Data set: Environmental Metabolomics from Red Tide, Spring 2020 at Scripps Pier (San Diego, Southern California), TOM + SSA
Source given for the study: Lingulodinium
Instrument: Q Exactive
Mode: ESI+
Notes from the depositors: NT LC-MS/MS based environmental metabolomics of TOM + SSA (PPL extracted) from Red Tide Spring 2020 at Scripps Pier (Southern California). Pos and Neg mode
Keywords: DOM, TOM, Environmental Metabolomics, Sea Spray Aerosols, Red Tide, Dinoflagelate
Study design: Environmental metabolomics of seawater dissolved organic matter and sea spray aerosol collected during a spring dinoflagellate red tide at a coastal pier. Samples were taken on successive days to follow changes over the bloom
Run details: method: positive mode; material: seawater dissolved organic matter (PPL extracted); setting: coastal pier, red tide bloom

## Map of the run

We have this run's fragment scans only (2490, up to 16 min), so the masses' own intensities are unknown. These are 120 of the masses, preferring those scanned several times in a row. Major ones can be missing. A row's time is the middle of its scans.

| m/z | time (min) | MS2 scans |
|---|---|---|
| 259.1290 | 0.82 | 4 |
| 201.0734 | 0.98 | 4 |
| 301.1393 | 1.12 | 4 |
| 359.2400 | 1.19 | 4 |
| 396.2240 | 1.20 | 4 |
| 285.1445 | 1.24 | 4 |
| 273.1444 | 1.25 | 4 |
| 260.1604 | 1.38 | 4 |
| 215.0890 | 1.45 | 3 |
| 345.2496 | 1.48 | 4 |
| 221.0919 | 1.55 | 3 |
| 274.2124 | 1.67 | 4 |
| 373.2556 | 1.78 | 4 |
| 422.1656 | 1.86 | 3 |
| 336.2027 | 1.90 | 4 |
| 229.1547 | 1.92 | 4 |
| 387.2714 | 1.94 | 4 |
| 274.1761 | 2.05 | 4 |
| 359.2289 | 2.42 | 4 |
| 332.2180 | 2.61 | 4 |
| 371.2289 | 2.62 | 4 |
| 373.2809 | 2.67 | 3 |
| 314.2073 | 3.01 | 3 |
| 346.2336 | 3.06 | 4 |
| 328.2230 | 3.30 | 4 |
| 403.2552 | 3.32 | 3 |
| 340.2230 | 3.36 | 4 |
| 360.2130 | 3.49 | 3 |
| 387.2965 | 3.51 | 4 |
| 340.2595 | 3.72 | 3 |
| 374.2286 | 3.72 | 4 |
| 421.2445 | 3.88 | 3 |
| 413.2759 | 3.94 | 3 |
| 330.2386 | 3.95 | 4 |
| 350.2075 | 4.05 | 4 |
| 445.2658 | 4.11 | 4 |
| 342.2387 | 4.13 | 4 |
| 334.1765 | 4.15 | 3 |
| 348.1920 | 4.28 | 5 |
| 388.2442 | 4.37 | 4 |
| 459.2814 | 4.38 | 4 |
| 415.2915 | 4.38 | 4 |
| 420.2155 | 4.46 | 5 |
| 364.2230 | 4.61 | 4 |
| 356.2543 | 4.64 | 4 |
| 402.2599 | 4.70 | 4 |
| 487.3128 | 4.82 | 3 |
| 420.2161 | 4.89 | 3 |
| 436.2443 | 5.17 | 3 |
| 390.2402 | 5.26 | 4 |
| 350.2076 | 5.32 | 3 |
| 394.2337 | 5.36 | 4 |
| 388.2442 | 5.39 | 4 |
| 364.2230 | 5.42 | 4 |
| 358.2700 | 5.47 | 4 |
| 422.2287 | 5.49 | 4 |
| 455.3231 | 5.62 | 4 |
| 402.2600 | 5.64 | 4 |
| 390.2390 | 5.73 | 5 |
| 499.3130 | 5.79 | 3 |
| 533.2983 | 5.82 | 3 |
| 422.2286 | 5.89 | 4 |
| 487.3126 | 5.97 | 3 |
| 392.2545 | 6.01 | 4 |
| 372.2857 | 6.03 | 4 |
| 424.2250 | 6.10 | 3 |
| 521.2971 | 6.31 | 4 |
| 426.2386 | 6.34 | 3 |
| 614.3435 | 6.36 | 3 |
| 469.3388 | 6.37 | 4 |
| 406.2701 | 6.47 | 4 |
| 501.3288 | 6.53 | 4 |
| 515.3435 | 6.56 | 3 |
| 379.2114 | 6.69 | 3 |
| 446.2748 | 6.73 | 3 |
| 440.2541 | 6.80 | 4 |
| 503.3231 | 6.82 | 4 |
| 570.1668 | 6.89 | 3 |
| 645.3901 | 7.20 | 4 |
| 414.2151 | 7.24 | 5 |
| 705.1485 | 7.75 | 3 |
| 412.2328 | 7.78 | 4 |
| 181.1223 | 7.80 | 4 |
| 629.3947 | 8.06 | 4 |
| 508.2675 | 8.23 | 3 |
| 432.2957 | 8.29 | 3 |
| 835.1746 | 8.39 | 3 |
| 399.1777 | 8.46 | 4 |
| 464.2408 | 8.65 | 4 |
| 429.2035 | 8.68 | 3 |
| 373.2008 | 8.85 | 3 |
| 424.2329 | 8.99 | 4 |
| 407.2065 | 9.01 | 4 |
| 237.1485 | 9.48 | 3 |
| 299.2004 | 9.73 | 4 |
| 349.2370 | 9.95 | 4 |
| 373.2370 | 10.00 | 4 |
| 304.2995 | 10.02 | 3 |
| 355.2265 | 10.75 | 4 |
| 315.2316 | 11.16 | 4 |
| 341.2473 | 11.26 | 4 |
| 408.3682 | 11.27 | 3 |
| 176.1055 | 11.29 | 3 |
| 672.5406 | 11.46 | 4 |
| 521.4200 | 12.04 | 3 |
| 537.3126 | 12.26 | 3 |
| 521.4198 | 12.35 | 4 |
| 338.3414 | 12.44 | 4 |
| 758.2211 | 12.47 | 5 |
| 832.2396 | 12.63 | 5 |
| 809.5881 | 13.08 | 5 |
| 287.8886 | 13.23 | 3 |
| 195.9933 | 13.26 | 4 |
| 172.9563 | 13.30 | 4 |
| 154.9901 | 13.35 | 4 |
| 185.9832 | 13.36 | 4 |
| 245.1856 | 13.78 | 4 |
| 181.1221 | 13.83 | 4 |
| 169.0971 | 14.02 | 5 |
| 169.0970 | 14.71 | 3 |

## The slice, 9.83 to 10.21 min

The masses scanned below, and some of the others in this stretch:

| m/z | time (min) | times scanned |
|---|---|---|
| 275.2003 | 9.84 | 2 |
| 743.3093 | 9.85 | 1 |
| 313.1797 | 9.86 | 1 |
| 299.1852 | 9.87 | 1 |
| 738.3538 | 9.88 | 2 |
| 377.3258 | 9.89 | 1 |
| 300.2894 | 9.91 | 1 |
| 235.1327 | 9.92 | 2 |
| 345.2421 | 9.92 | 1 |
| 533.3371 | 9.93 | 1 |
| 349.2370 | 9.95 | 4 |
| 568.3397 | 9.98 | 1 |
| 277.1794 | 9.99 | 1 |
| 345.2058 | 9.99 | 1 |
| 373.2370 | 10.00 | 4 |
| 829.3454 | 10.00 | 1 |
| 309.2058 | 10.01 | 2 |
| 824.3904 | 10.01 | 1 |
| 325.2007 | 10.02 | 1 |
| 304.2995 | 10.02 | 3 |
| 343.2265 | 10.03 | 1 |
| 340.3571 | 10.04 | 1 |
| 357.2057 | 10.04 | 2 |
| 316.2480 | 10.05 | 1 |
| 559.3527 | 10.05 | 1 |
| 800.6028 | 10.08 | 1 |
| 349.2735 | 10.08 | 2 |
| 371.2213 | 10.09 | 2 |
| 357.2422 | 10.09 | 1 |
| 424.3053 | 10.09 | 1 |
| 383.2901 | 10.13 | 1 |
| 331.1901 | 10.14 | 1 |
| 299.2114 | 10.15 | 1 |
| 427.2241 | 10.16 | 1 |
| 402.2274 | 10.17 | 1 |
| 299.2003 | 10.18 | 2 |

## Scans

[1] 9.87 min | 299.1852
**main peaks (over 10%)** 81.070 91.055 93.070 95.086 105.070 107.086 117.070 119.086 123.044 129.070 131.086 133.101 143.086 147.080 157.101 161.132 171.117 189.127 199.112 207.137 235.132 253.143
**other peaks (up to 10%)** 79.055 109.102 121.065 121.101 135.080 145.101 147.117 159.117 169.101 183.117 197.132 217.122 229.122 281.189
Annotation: Losses from the precursor: C2H6O to 253.143. Fragments: 253.143 C14H21O4+, 235.132 C14H19O3+, 189.127 C13H17O+, 171.117 C13H15+, 161.132 C12H17+, 123.044 C7H7O2+. C16H27O5+; most likely C16H26O5 as [M+H]+. No structure assigned.

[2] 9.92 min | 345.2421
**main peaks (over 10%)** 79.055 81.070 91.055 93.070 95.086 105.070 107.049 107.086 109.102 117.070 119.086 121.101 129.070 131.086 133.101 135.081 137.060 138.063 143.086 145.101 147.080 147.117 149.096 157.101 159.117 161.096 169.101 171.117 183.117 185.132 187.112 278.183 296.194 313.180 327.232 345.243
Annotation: Losses from the precursor: H2O to 327.232. Composition C22H33O3+; not identified further.

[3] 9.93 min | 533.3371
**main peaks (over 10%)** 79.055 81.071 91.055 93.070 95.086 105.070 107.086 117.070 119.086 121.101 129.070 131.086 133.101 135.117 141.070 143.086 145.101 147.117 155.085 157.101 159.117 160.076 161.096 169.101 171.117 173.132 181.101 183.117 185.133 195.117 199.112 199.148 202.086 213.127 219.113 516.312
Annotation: Losses from the precursor: NH3 to 516.312. Formula candidates: C33H45N2O4+ 0.87; C25H49N4O6S+ 0.12. Under C33H45N2O4+: peaks explained: 202.086 C12H12NO2+, 145.101 C11H13+, 131.086 C10H11+, 117.070 C9H9+, 93.070 C7H9+, 91.055 C7H7+. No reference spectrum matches.

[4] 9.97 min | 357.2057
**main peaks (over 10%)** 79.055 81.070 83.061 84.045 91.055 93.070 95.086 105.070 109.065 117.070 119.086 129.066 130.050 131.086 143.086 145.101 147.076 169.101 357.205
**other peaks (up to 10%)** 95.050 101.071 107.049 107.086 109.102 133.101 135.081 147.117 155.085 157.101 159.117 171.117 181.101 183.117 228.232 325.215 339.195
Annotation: Assigned product ions: 95.086 C7H11+, 91.055 C7H7+. Best ion formula, uncertain: C22H29O4+. Much of the strong signal is not assigned to this ion.

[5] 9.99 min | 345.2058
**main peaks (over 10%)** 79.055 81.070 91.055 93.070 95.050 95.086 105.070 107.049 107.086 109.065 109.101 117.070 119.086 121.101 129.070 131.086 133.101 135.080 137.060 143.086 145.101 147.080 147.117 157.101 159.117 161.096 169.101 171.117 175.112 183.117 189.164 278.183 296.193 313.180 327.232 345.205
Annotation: Composition C21H29O4+; not identified further.

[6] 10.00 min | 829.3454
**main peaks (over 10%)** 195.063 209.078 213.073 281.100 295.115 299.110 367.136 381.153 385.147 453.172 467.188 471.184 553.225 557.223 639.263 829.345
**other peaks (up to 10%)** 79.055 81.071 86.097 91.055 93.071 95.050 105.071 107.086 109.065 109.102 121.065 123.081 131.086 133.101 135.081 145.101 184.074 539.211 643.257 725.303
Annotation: Best ion formula, uncertain: C37H58NaO19+.

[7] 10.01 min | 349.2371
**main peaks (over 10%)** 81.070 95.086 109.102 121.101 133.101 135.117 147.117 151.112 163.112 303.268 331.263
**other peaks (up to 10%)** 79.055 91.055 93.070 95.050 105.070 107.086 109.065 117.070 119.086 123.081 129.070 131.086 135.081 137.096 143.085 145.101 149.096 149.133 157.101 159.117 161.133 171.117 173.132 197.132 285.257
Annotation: Assigned product ions: 163.112 C11H15O+, 135.117 C10H15+, 133.101 C10H13+, 109.102 C8H13+. Composition C21H33O4+; not identified further. Much of the strong signal is not assigned to this ion.

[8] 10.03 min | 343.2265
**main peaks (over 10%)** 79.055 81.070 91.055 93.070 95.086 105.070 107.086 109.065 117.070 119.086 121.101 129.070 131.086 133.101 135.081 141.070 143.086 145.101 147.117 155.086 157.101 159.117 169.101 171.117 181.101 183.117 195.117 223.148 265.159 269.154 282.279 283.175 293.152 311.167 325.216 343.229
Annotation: Losses from the precursor: H2O to 325.216. Composition C22H31O3+; not identified further.

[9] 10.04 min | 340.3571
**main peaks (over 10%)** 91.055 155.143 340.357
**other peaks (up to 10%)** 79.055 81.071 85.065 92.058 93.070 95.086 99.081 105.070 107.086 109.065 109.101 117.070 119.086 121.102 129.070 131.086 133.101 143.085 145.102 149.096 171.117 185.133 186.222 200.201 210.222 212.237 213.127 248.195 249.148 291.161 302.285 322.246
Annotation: Composition C22H46NO+; not identified further.

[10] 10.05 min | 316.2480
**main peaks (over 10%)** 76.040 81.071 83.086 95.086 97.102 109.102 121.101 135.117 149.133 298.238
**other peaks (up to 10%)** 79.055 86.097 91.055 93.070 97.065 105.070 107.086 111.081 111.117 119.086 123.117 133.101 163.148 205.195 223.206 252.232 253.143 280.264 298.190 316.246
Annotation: Fragments: 298.238 C17H32NO3+, 135.117 C10H15+, 83.086 C6H11+, 76.040 C2H6NO2+. Composition C17H34NO4+; not identified further. Likely class: Carboxylic acids and derivatives.

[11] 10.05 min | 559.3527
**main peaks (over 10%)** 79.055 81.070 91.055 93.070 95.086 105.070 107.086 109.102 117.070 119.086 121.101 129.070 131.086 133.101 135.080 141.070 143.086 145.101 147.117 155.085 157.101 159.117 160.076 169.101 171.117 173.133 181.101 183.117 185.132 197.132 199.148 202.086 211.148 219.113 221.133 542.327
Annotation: Losses from the precursor: NH3 to 542.327. Formula candidates: C35H47N2O4+ 0.83; C27H51N4O6S+ 0.14. The first would be C35H46N2O4 as [M+H]+. Under C35H47N2O4+: fragment formulas: 202.086 C12H12NO2+, 91.055 C7H7+. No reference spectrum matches.

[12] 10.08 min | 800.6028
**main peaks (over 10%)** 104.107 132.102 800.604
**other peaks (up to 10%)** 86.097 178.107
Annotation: Assigned ions: 132.102 C6H14NO2+, 104.107 C5H14NO+, 86.097 C5H12N+. Best ion formula, uncertain: C48H82NO8+.

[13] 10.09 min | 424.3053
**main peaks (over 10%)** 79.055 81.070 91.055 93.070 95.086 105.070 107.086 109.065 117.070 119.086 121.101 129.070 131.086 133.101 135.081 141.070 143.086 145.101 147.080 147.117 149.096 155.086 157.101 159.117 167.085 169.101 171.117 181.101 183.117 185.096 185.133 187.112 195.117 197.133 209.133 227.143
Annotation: Peaks explained: 131.086 C10H11+, 91.055 C7H7+. C24H42NO5+; most likely C24H38O5 as [M+NH4]+. No structure assigned.

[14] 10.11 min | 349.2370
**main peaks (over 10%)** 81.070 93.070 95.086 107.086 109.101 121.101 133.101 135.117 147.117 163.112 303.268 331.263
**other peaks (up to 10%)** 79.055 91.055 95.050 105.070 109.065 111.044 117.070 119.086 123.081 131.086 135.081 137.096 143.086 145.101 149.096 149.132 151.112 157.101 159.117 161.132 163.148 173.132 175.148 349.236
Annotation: Fragment formulas: 163.112 C11H15O+, 147.117 C11H15+, 81.070 C6H9+. Composition C21H33O4+; not identified further. Much of the strong signal is not assigned to this ion.

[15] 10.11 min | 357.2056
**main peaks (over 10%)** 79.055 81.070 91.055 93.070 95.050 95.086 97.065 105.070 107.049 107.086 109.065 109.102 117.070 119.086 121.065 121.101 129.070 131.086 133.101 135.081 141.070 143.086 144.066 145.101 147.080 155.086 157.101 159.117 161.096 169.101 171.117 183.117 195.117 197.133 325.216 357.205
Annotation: Composition C22H29O4+; not identified further.

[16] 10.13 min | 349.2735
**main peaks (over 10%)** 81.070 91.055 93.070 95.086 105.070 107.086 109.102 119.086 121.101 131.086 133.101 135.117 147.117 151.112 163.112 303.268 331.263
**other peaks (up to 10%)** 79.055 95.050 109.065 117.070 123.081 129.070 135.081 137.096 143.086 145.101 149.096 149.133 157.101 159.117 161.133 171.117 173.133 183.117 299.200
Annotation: Peaks explained: 331.263 C22H35O2+, 303.268 C21H35O+, 81.070 C6H9+. Composition C22H37O3+; not identified further.

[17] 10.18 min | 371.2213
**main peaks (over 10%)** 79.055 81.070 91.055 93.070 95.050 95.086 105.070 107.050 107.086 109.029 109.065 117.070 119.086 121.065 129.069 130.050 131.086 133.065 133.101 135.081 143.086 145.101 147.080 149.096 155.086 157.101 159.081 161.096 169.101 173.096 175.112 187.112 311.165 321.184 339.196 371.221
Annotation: Losses from the precursor: CH4O to 339.196. C23H31O4+; most likely C23H30O4 as [M+H]+. No structure assigned.
Structure candidates for C23H30O4 [M+H]+, most likely first:
- Nestoron, C=C1CC2C3CCC4=CC(=O)CCC4C3CCC2(C)C1(OC(C)=O)C(C)=O (0.16)
- COC(=O)C(C)=CC=CC(C)=CC=CC=C(C)C=C(C)C=C(C)C(=O)OC (0.03)
- something else (0.81)

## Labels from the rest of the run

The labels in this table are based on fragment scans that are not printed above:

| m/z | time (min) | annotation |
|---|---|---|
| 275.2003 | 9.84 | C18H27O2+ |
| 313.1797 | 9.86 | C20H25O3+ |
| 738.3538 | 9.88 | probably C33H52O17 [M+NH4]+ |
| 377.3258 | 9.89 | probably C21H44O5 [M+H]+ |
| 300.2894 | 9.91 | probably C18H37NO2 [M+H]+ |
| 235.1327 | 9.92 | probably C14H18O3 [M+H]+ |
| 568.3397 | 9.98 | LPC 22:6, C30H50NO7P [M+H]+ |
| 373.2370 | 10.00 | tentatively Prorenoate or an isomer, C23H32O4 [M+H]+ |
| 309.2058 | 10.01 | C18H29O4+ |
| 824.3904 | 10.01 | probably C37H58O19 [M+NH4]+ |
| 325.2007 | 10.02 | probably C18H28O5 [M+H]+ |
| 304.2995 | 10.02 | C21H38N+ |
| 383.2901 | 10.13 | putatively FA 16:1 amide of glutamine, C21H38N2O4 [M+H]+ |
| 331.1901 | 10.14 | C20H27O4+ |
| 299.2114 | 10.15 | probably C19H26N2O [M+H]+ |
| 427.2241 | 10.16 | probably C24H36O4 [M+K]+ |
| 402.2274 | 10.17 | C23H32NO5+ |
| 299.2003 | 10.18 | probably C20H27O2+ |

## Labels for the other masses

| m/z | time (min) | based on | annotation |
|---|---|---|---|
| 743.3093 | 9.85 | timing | probably [M+Na]+ of the molecule that gives 738.3538 (C33H52O17) |
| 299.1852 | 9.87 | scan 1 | probably C16H26O5 [M+H]+ |
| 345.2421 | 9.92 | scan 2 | C22H33O3+ |
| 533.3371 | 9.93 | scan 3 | no label |
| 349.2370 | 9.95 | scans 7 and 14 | probably C21H33O4+ (the spectrum may be mixed) |
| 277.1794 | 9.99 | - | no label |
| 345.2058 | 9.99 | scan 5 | C21H29O4+ |
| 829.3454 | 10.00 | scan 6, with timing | probably [M+Na]+ of the molecule that gives 824.3904 (C37H58O19) |
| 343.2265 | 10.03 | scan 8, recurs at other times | C22H31O3+ (perhaps background, or a peak's tail) |
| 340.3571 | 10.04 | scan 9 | C22H46NO+ |
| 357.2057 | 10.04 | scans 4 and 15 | tentatively C22H29O4+ (the spectrum may be mixed) |
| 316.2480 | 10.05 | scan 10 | C17H34NO4+ |
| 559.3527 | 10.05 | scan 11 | no label |
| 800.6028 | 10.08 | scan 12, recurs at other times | tentatively C48H82NO8+ (perhaps background, or a peak's tail) |
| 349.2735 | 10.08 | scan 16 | C22H37O3+ |
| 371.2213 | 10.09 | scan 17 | probably C23H30O4 [M+H]+ |
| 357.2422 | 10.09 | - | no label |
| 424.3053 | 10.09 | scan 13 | probably C24H38O5 [M+NH4]+ |

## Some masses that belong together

- At 9.88 min, 2 masses probably come from one molecule, C33H52O17: 738.3538 [M+NH4]+ and 743.3093 [M+Na]+.
- At 10.01 min, 2 masses probably come from one molecule, C37H58O19: 824.3904 [M+NH4]+ and 829.3454 [M+Na]+.